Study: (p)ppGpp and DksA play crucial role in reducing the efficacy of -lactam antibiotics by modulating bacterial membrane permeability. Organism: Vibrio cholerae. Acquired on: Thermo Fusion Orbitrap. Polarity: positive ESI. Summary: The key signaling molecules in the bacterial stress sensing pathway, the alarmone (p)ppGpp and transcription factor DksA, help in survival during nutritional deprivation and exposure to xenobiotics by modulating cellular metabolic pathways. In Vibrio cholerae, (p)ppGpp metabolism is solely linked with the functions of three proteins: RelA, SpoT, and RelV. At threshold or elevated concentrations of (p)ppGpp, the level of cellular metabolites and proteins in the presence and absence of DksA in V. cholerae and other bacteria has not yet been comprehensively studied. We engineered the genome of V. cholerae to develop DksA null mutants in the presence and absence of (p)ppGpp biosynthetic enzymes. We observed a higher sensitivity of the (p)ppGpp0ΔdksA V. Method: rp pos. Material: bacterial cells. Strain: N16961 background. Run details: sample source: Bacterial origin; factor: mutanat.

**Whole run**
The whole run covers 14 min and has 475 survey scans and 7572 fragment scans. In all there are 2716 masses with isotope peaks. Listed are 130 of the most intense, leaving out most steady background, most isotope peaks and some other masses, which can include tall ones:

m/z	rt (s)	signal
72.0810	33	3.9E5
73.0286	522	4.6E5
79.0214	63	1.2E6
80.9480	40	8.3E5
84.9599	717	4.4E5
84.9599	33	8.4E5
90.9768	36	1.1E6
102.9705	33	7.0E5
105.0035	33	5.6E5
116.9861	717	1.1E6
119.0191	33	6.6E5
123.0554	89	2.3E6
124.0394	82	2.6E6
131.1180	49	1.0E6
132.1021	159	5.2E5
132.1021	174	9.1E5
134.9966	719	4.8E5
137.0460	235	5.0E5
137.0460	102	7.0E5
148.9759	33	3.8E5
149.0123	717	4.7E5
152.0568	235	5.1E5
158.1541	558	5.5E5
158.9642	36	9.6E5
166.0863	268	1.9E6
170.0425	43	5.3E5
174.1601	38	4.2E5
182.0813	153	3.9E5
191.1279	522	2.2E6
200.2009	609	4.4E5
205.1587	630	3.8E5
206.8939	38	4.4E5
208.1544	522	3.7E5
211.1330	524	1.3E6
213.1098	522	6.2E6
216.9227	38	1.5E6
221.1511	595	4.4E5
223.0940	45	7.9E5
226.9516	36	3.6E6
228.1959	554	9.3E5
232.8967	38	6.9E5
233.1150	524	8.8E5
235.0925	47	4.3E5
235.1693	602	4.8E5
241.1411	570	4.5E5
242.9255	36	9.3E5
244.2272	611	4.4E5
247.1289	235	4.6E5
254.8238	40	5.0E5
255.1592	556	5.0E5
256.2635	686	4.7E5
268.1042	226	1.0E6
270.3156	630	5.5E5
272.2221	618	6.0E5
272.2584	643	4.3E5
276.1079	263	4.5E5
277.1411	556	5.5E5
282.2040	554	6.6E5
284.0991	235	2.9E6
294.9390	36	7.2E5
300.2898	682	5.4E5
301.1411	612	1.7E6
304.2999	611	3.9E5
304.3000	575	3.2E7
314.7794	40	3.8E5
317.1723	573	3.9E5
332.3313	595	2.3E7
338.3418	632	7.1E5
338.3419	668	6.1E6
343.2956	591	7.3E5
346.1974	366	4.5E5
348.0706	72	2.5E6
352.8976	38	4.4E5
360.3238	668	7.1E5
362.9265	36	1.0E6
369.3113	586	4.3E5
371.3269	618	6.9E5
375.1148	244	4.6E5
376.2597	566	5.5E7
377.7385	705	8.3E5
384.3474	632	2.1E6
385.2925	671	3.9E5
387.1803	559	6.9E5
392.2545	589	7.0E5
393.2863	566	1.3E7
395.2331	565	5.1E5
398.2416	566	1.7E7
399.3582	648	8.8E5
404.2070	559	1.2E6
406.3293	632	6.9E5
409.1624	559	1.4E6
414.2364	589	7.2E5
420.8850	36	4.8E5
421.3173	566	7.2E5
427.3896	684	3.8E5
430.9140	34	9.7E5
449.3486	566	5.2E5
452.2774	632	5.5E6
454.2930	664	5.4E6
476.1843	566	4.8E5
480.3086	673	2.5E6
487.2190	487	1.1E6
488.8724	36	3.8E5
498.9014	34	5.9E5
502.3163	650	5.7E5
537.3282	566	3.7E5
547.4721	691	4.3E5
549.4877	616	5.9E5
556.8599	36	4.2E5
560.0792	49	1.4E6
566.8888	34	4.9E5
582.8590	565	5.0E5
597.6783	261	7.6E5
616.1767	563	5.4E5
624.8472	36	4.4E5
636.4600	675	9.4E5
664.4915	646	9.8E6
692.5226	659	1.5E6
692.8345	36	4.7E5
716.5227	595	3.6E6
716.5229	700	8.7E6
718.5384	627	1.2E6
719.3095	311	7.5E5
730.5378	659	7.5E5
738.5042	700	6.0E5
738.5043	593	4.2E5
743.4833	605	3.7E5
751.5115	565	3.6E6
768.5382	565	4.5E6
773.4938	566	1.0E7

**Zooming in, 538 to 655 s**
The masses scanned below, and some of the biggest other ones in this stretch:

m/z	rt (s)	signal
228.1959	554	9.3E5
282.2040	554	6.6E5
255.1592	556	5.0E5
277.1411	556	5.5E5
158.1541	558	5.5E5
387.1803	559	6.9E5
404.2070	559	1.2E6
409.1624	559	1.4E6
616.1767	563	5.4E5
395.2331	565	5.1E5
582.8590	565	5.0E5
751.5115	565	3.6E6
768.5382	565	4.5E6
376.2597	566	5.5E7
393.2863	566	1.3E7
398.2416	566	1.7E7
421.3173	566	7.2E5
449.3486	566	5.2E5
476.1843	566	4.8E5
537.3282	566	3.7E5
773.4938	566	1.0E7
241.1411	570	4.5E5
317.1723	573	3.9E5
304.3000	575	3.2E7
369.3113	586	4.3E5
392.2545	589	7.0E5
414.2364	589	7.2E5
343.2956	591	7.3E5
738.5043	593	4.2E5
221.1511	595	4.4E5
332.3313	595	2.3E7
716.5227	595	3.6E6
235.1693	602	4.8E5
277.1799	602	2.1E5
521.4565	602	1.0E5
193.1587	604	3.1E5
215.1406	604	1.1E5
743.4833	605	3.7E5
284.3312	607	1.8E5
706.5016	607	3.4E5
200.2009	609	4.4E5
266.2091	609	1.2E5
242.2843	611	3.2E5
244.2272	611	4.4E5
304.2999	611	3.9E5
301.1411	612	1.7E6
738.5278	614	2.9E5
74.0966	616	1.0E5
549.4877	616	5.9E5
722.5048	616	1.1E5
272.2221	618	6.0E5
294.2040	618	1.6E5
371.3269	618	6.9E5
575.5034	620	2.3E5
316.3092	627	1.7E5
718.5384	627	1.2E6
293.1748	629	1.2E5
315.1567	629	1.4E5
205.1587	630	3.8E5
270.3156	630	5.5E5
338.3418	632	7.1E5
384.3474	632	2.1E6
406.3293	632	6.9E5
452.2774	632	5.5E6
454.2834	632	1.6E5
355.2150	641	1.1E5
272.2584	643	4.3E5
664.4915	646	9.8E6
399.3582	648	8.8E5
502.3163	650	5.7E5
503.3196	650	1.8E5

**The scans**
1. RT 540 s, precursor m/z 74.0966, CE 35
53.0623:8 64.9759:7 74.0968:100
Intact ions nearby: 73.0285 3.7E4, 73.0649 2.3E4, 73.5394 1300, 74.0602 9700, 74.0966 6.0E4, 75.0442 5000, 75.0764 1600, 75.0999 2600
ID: Ion formula probably C4H12N+. A better scan would help confirm this.

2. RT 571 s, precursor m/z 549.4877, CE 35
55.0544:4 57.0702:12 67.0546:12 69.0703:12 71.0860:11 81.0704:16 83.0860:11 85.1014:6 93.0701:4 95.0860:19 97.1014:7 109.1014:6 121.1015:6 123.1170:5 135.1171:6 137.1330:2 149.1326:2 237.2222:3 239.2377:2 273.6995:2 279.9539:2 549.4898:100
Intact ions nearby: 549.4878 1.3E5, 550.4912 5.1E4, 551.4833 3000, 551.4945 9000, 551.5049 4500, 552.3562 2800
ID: Ion formula C35H65O4+; adduct and structure open. (p = 1.00). Class: Glycerolipids.
Peak formulas, by exact mass:
55.0544 = C4H7+
57.0702 = C4H9+
67.0546 = C5H7+
69.0703 = C5H9+
71.0860 = C5H11+
81.0704 = C6H9+
83.0860 = C6H11+
85.1014 = C6H13+
93.0701 = C7H9+
95.0860 = C7H11+
97.1014 = C7H13+
109.1014 = C8H13+
121.1015 = C9H13+
123.1170 = C9H15+
135.1171 = C10H15+
137.1330 = C10H17+
149.1326 = C11H17+
237.2222 = C16H29O+
239.2377 = C16H31O+
549.4898 = C35H65O4+ (precursor)

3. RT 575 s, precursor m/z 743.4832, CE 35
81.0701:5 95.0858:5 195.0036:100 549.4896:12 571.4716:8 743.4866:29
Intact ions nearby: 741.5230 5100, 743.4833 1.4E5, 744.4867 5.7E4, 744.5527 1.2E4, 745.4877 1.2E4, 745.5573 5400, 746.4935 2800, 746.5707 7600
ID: Likely formula C38H73O10P ([M+Na]+, ion C38H73NaO10P+). (p = 0.99). Class: Glycerophospholipids.
Peak formulas, by exact mass:
81.0701 = C6H9+
95.0858 = C7H11+
195.0036 = C3H9NaO6P+
571.4716 = C35H64NaO4+
743.4866 = C38H73NaO10P+ (precursor)

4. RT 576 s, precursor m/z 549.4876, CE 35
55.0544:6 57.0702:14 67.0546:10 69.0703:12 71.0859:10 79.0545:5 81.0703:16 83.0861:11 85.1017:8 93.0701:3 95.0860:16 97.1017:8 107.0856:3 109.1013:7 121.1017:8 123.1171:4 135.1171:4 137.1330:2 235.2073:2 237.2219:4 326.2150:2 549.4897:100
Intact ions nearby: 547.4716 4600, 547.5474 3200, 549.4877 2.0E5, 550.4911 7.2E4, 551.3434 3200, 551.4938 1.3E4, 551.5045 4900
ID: Ion formula C35H65O4+; adduct and structure open. (p = 1.00). Class: Glycerolipids.
Peak formulas, by exact mass:
55.0544 = C4H7+
57.0702 = C4H9+
67.0546 = C5H7+
69.0703 = C5H9+
71.0859 = C5H11+
79.0545 = C6H7+
81.0703 = C6H9+
83.0861 = C6H11+
85.1017 = C6H13+
93.0701 = C7H9+
95.0860 = C7H11+
97.1017 = C7H13+
107.0856 = C8H11+
109.1013 = C8H13+
121.1017 = C9H13+
123.1171 = C9H15+
135.1171 = C10H15+
137.1330 = C10H17+
235.2073 = C16H27O+
237.2219 = C16H29O+
549.4897 = C35H65O4+ (precursor)

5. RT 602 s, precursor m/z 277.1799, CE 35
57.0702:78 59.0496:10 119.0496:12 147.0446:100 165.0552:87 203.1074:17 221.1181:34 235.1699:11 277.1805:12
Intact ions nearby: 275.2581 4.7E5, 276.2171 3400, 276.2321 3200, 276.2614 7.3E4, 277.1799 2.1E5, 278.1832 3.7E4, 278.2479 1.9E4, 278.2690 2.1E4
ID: Ion formula C17H25O3+; adduct and structure open. (p = 1.00). Class: Cinnamic acids and derivatives.
Peak formulas, by exact mass:
57.0702 = C4H9+
59.0496 = C3H7O+
119.0496 = C8H7O+
147.0446 = C9H7O2+
165.0552 = C9H9O3+
203.1074 = C13H15O2+
221.1181 = C13H17O3+
235.1699 = C15H23O2+
277.1805 = C17H25O3+ (precursor)

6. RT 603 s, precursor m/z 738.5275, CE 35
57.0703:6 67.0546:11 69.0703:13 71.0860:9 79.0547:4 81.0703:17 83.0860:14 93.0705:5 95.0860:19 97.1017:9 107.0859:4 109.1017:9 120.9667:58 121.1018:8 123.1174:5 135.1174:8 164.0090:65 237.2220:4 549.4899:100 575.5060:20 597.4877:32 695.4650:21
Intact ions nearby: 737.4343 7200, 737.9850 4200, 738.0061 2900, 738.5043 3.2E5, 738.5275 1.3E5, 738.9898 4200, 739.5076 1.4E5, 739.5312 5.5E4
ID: Likely formula C38H73O10P ([M+NH4]+, ion C38H77NO10P+). (p = 0.94). Class: Glycerophospholipids.
Peak formulas, by exact mass:
57.0703 = C4H9+
67.0546 = C5H7+
69.0703 = C5H9+
71.0860 = C5H11+
79.0547 = C6H7+
81.0703 = C6H9+
83.0860 = C6H11+
93.0705 = C7H9+
95.0860 = C7H11+
97.1017 = C7H13+
107.0859 = C8H11+
109.1017 = C8H13+
121.1018 = C9H13+
123.1174 = C9H15+
135.1174 = C10H15+
237.2220 = C16H29O+
549.4899 = C35H65O4+
575.5060 = C37H67O4+
597.4877 = C32H70O7P+

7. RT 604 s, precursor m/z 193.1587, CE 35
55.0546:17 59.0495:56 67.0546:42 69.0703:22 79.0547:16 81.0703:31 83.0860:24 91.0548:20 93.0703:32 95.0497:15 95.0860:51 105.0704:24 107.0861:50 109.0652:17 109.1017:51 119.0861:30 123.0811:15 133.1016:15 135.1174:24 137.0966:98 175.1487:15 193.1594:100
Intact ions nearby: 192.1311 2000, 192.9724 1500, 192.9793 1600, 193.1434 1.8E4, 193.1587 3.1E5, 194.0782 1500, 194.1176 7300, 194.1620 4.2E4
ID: Ion formula C13H21O+; adduct and structure open. (p = 1.00).
Peak formulas, by exact mass:
55.0546 = C4H7+
59.0495 = C3H7O+
67.0546 = C5H7+
69.0703 = C5H9+
79.0547 = C6H7+
81.0703 = C6H9+
83.0860 = C6H11+
91.0548 = C7H7+
93.0703 = C7H9+
95.0497 = C6H7O+
95.0860 = C7H11+
105.0704 = C8H9+
107.0861 = C8H11+
109.0652 = C7H9O+
109.1017 = C8H13+
119.0861 = C9H11+
123.0811 = C8H11O+
133.1016 = C10H13+
135.1174 = C10H15+
137.0966 = C9H13O+
175.1487 = C13H19+
193.1594 = C13H21O+ (precursor)

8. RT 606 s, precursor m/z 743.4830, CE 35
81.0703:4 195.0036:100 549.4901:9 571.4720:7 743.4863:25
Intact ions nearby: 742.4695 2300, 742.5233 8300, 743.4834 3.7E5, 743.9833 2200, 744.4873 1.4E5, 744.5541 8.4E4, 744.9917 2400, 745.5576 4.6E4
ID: Likely formula C38H73O10P ([M+Na]+, ion C38H73NaO10P+). (p = 0.99). Class: Glycerophospholipids.
Peak formulas, by exact mass:
81.0703 = C6H9+
195.0036 = C3H9NaO6P+
549.4901 = C35H65O4+
571.4720 = C35H64NaO4+
743.4863 = C38H73NaO10P+ (precursor)

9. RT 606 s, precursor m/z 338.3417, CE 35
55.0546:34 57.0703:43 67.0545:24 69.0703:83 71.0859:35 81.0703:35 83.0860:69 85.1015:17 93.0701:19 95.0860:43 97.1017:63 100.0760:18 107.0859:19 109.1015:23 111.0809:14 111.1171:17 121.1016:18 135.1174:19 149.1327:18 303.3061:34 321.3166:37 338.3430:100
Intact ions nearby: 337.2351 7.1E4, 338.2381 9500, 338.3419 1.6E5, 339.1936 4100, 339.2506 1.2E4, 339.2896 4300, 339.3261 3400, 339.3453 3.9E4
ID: Likely formula C22H43NO ([M+H]+, ion C22H44NO+). (p = 0.93). Class: Fatty Acyls.
Peak formulas, by exact mass:
55.0546 = C4H7+
57.0703 = C4H9+
67.0545 = C5H7+
69.0703 = C5H9+
71.0859 = C5H11+
81.0703 = C6H9+
83.0860 = C6H11+
85.1015 = C6H13+
93.0701 = C7H9+
95.0860 = C7H11+
97.1017 = C7H13+
100.0760 = C5H10NO+
107.0859 = C8H11+
109.1015 = C8H13+
111.0809 = C7H11O+
111.1171 = C8H15+
121.1016 = C9H13+
135.1174 = C10H15+
149.1327 = C11H17+
303.3061 = C22H39+
321.3166 = C22H41O+
338.3430 = C22H44NO+ (precursor)

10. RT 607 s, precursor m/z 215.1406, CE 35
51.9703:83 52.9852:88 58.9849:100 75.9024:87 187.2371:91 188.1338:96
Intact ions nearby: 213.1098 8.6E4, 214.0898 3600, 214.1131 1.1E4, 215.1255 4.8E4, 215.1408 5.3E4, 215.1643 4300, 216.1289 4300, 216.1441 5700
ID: Ion formula C13H20NaO+; adduct and structure open. This ion alone may not settle the call. The spectrum may be mixed.

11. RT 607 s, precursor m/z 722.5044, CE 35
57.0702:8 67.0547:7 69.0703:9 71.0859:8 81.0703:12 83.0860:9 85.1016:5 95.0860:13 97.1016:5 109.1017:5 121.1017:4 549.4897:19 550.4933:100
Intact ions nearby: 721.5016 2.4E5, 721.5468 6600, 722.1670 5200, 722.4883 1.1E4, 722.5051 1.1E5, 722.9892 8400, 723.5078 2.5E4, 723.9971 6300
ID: Ion formula C38H74O10P+; adduct and structure open. What was isolated is the M+1 isotope of that ion.

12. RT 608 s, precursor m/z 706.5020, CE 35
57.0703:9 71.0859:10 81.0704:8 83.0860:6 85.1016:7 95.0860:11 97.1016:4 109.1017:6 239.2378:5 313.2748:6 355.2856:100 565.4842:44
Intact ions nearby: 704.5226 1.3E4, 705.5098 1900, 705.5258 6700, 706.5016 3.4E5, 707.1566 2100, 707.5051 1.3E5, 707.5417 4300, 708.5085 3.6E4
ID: Ion formula probably C37H73NO9P+. (p = 0.74). Class: Glycerophospholipids.
Peak formulas, by exact mass:
57.0703 = C4H9+
71.0859 = C5H11+
81.0704 = C6H9+
83.0860 = C6H11+
85.1016 = C6H13+
95.0860 = C7H11+
97.1016 = C7H13+
109.1017 = C8H13+
239.2378 = C16H31O+
313.2748 = C19H37O3+
355.2856 = C21H39O4+
565.4842 = C35H65O5+

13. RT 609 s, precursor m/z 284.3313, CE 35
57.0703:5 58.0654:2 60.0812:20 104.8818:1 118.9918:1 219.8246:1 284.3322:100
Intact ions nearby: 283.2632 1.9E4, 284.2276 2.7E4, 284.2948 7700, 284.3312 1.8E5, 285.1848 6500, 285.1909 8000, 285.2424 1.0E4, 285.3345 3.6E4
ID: Likely formula C19H42N ([M]+, ion C19H42N+). (p = 0.98). Class: Organonitrogen compounds.
Possible structures for C19H42N [M]+ (probability):
cetrimonium, CCCCCCCCCCCCCCCC[N+](C)(C)C, p=0.17
not listed, p=0.83
Peak formulas, by exact mass:
57.0703 = C4H9+
58.0654 = C3H8N+
60.0812 = C3H10N+
284.3322 = C19H42N+ (precursor)

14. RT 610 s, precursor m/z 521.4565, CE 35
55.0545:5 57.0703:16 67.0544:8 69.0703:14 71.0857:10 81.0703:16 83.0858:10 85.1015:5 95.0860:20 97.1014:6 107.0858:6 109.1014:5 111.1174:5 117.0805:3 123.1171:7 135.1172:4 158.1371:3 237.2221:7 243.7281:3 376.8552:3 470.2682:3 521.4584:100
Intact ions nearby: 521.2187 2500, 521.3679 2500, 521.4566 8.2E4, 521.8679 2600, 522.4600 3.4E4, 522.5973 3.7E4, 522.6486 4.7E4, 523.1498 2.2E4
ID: Ion formula C33H61O4+; adduct and structure open. (p = 0.99). Class: Glycerolipids.
Peak formulas, by exact mass:
55.0545 = C4H7+
57.0703 = C4H9+
67.0544 = C5H7+
69.0703 = C5H9+
71.0857 = C5H11+
81.0703 = C6H9+
83.0858 = C6H11+
85.1015 = C6H13+
95.0860 = C7H11+
97.1014 = C7H13+
107.0858 = C8H11+
109.1014 = C8H13+
111.1174 = C8H15+
123.1171 = C9H15+
135.1172 = C10H15+
237.2221 = C16H29O+
521.4584 = C33H61O4+ (precursor)

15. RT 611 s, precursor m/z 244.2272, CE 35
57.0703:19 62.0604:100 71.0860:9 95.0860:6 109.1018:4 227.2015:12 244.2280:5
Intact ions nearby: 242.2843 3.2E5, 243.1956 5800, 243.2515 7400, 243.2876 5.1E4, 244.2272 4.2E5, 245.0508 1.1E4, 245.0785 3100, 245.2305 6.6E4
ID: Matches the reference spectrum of N-lauroylethanolamine. Formula C14H29NO2, ion [M+H]+, structure CCCCCCCCCCCC(=O)NCCO. Shorthand NAE 12:0. The spectrum does not place double bonds or branches. Belongs to Organic nitrogen compounds > Organonitrogen compounds.
Peak formulas, by exact mass:
57.0703 = C4H9+
62.0604 = C2H8NO+
71.0860 = C5H11+
95.0860 = C7H11+
109.1018 = C8H13+
227.2015 = C14H27O2+
244.2280 = C14H30NO2+ (precursor)

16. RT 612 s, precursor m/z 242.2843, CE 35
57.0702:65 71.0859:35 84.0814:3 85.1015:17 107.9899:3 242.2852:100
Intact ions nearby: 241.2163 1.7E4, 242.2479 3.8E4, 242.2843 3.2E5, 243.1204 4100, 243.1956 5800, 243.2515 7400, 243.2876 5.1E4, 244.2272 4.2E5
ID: Ion formula C16H36N+; adduct and structure open. (p = 1.00). Class: Organonitrogen compounds.
Peak formulas, by exact mass:
57.0702 = C4H9+
71.0859 = C5H11+
85.1015 = C6H13+
242.2852 = C16H36N+ (precursor)

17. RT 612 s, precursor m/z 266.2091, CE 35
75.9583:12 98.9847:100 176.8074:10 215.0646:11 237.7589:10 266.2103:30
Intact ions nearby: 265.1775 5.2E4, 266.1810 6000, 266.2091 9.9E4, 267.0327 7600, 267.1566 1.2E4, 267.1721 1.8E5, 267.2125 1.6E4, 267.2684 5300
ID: Elutes with scan 15, and the two masses fit one molecule, C14H29NO2, as [M+H]+ there and [M+Na]+ here. The ion is then C14H29NNaO2+.

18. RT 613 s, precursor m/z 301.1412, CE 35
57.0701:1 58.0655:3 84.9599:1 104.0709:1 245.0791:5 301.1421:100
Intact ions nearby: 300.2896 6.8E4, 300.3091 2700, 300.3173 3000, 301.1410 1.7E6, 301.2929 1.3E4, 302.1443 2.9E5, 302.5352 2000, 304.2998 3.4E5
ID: [M+Na]+ of C16H22O4; a weak lead is Dibutyl phthalate, CCCCOC(=O)c1ccccc1C(=O)OCCCC or something close to it. A better scan would help confirm this. (p = 0.57).
Possible structures for C16H22O4 [M+Na]+ (probability):
Dibutyl phthalate, CCCCOC(=O)c1ccccc1C(=O)OCCCC, p=0.39
Diisobutyl phthalate, CC(C)COC(=O)c1ccccc1C(=O)OCC(C)C, p=0.11
Di-tert-butyl phthalate, CC(C)(C)OC(=O)c1ccccc1C(=O)OC(C)(C)C, p=0.04
not listed, p=0.46
Peak formulas, by exact mass:
57.0701 = C4H9+
245.0791 = C12H14NaO4+
301.1421 = C16H22NaO4+ (precursor)

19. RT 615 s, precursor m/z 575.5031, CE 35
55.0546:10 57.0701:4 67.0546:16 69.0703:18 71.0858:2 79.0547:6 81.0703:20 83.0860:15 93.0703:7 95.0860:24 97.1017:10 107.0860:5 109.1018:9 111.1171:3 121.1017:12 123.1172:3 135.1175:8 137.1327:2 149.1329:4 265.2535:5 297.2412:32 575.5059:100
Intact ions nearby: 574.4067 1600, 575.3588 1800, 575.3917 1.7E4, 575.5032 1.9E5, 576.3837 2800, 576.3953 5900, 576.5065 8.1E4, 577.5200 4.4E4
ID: Ion formula C37H67O4+; adduct and structure open. (p = 0.99).
Peak formulas, by exact mass:
55.0546 = C4H7+
57.0701 = C4H9+
67.0546 = C5H7+
69.0703 = C5H9+
71.0858 = C5H11+
79.0547 = C6H7+
81.0703 = C6H9+
83.0860 = C6H11+
93.0703 = C7H9+
95.0860 = C7H11+
97.1017 = C7H13+
107.0860 = C8H11+
109.1018 = C8H13+
111.1171 = C8H15+
121.1017 = C9H13+
123.1172 = C9H15+
135.1175 = C10H15+
137.1327 = C10H17+
149.1329 = C11H17+
265.2535 = C18H33O+
575.5059 = C37H67O4+ (precursor)

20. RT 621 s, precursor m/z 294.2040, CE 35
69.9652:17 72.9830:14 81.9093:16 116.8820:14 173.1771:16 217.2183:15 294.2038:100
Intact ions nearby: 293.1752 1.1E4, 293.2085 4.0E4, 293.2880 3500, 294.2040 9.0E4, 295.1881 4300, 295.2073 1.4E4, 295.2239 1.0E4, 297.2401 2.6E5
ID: Ion formula probably C15H29NNaO3+. A better scan would help confirm this.

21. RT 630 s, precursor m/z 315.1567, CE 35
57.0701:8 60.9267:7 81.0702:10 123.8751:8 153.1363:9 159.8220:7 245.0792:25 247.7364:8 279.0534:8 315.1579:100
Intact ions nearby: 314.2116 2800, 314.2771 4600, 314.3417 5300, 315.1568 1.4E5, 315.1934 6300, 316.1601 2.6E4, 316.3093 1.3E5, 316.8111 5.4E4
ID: Ion formula probably C17H24NaO4+.

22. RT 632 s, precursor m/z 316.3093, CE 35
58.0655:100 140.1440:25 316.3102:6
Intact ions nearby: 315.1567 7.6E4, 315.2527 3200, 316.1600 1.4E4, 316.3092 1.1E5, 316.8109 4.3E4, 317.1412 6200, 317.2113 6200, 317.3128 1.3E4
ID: Likely multiply charged ion. This ion alone may not settle the call. (p = 0.90)

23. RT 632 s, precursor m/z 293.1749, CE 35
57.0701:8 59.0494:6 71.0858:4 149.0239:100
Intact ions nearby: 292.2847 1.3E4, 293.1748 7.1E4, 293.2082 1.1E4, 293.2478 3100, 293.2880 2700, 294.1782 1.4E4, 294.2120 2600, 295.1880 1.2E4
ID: Likely formula C17H24O4 ([M+H]+, ion C17H25O4+). (p = 0.98). Class: Benzene and substituted derivatives.
Possible structures for C17H24O4 [M+H]+ (probability):
monoisononyl phthalate, CC(C)CCCCCCOC(=O)c1ccccc1C(=O)O, p=0.18
2-nonoxycarbonylbenzoic acid, CCCCCCCCCOC(=O)c1ccccc1C(=O)O, p=0.17
not listed, p=0.65
Peak formulas, by exact mass:
57.0701 = C4H9+
59.0494 = C3H7O+
71.0858 = C5H11+
149.0239 = C8H5O3+

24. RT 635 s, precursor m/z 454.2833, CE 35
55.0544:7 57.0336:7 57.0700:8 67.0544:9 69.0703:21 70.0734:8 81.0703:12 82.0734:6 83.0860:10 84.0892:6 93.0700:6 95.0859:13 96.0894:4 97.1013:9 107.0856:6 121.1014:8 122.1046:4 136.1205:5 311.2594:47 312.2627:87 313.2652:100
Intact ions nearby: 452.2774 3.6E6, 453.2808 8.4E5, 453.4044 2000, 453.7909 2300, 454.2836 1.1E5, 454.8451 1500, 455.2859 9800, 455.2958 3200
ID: Losses from the precursor: C2H8NO4P to 313.2652. By mass alone: 121.1014 C9H13+, 107.0856 C8H11+, 97.1013 C7H13+, 95.0859 C7H11+, 93.0700 C7H9+, 83.0860 C6H11+, 81.0703 C6H9+, 69.0703 C5H9+, 67.0544 C5H7+, 57.0700 C4H9+, 57.0336 C3H5O+, 55.0544 C4H7+.

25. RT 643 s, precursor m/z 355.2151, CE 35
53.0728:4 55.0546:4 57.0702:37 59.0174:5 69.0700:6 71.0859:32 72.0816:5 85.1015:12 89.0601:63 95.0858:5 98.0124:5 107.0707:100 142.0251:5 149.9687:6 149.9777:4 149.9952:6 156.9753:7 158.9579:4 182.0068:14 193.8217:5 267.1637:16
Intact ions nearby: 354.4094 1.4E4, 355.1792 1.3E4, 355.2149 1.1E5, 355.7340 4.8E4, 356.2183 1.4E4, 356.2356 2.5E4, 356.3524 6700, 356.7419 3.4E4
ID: [M+H]+ of C16H34O6S; a weak lead is 2-(2-dodecoxyethoxy)ethyl hydrogen sulfate, CCCCCCCCCCCCOCCOCCOS(=O)(=O)O or something close to it. (p = 0.70). Class: Organic sulfuric acids and derivatives.
Peak formulas, by exact mass:
55.0546 = C4H7+
57.0702 = C4H9+
69.0700 = C5H9+
71.0859 = C5H11+
85.1015 = C6H13+
89.0601 = C4H9O2+
95.0858 = C7H11+
107.0707 = C4H11O3+
267.1637 = C12H27O4S+

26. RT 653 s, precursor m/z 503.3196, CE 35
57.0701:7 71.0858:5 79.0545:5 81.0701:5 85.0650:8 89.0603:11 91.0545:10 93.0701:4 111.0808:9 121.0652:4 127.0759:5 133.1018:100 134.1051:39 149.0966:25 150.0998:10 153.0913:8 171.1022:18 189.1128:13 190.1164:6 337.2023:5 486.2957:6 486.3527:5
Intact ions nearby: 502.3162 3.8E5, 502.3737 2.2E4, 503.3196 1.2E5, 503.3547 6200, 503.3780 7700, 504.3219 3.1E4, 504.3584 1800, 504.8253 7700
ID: Likely CCCc1ccc(C2OC(C(O)CO)C3OC(c4ccc(CCC)cc4)OC(CCC)C3O2)cc1 (C29H40O6, [M+NH4]+). (p = 0.75) Class: Benzene and substituted derivatives. What was isolated is the M+1 isotope of that ion.

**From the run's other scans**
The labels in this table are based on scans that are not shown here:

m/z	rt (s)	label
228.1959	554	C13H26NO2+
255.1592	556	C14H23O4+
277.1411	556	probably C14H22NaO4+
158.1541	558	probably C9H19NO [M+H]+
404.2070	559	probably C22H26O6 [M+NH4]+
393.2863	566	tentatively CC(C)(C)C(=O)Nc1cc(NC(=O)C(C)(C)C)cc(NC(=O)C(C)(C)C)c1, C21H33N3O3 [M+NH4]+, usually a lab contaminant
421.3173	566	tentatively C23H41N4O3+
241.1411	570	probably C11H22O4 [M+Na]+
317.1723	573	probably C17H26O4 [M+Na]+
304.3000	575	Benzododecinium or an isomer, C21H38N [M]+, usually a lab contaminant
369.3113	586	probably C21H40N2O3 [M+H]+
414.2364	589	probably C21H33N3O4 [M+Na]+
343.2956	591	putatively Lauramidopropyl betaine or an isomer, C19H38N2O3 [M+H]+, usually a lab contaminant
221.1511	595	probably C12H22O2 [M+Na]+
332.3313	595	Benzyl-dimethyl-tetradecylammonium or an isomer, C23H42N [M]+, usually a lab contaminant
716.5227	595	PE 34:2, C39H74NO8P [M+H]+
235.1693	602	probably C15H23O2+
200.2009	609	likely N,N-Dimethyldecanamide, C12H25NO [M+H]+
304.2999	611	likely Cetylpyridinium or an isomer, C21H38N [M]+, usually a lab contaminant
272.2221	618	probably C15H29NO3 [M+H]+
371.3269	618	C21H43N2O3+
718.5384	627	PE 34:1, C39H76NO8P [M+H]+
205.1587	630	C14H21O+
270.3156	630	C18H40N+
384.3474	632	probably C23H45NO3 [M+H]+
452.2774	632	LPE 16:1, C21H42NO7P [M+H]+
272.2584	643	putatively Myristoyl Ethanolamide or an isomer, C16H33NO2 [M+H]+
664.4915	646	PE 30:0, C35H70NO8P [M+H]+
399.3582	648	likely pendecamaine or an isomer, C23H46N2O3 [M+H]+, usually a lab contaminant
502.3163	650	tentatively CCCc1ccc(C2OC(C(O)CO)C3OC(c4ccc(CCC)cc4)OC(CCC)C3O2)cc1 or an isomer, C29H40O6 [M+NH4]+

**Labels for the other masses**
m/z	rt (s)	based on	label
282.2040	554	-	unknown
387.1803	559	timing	probably [M+H]+ of the molecule that gives 404.2070 (C22H26O6)
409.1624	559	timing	probably [M+Na]+ of the molecule that gives 404.2070 (C22H26O6)
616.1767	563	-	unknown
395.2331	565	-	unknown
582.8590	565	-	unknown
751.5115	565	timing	probably [2M+H]+ of the molecule that gives 393.2863 (C21H33N3O3), usually a lab contaminant
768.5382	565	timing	probably [2M+NH4]+ of the molecule that gives 393.2863 (C21H33N3O3), usually a lab contaminant
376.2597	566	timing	probably [M+H]+ of the molecule that gives 393.2863 (C21H33N3O3), usually a lab contaminant
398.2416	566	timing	probably [M+Na]+ of the molecule that gives 393.2863 (C21H33N3O3), usually a lab contaminant
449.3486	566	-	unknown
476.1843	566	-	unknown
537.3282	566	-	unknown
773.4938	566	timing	probably [2M+Na]+ of the molecule that gives 393.2863 (C21H33N3O3), usually a lab contaminant
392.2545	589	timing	probably [M+H]+ of the molecule that gives 414.2364 (C21H33N3O4)
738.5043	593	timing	probably [M+Na]+ of the molecule that gives 716.5227 (PE 34:2)
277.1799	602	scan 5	C17H25O3+
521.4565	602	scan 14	C33H61O4+
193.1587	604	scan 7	C13H21O+
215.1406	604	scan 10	probably C13H20NaO+ (the spectrum may be mixed)
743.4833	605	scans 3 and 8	probably C38H73O10P [M+Na]+
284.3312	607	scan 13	probably C19H42N [M]+
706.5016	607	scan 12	tentatively C37H73NO9P+
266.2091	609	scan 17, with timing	probably [M+Na]+ of the molecule that gives 244.2272 (putatively N-lauroylethanolamine or an isomer)
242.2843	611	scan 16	C16H36N+
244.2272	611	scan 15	putatively N-lauroylethanolamine or an isomer, C14H29NO2 [M+H]+
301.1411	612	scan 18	tentatively Dibutyl phthalate or an isomer, C16H22O4 [M+Na]+, usually a lab contaminant
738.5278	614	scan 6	probably C38H73O10P [M+NH4]+
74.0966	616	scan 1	tentatively C4H12N+
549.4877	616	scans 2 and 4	C35H65O4+
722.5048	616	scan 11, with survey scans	probably an isotope peak of 721.5012
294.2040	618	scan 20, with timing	probably [M+Na]+ of the molecule that gives 272.2221 (C15H29NO3)
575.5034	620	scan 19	C37H67O4+
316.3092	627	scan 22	probably a multiply charged ion
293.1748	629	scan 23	probably C17H24O4 [M+H]+
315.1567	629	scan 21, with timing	probably [M+Na]+ of the molecule that gives 293.1748 (C17H24O4)
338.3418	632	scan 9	probably C22H43NO [M+H]+
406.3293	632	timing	probably [M+Na]+ of the molecule that gives 384.3474 (C23H45NO3)
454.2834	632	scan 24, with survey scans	probably an isotope peak of 452.2774
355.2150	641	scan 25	tentatively 2-(2-dodecoxyethoxy)ethyl hydrogen sulfate or an isomer, C16H34O6S [M+H]+, usually a lab contaminant
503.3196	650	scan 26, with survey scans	probably an isotope peak of 502.3163

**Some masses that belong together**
- At 559 s, 3 masses probably come from one molecule, C22H26O6: 404.2070 [M+NH4]+, 387.1803 [M+H]+ and 409.1624 [M+Na]+.
- At 566 s, 6 masses probably come from one molecule, tentatively CC(C)(C)C(=O)Nc1cc(NC(=O)C(C)(C)C)cc(NC(=O)C(C)(C)C)c1 (C21H33N3O3), usually a lab contaminant: 393.2863 [M+NH4]+, 376.2597 [M+H]+, 398.2416 [M+Na]+, 751.5115 [2M+H]+, 773.4938 [2M+Na]+ and 768.5382 [2M+NH4]+.
- At 589 s, 2 masses probably come from one molecule, C21H33N3O4: 414.2364 [M+Na]+ and 392.2545 [M+H]+.
- At 595 s, 2 masses probably come from one molecule, PE 34:2 (C39H74NO8P): 716.5227 [M+H]+ and 738.5043 [M+Na]+.
- At 611 s, 2 masses probably come from one molecule, putatively N-lauroylethanolamine or an isomer (C14H29NO2): 244.2272 [M+H]+ and 266.2091 [M+Na]+.
- At 618 s, 2 masses probably come from one molecule, C15H29NO3: 272.2221 [M+H]+ and 294.2040 [M+Na]+.
- At 629 s, 2 masses probably come from one molecule, C17H24O4: 293.1748 [M+H]+ and 315.1567 [M+Na]+.
- At 632 s, 2 masses probably come from one molecule, C23H45NO3: 384.3474 [M+H]+ and 406.3293 [M+Na]+.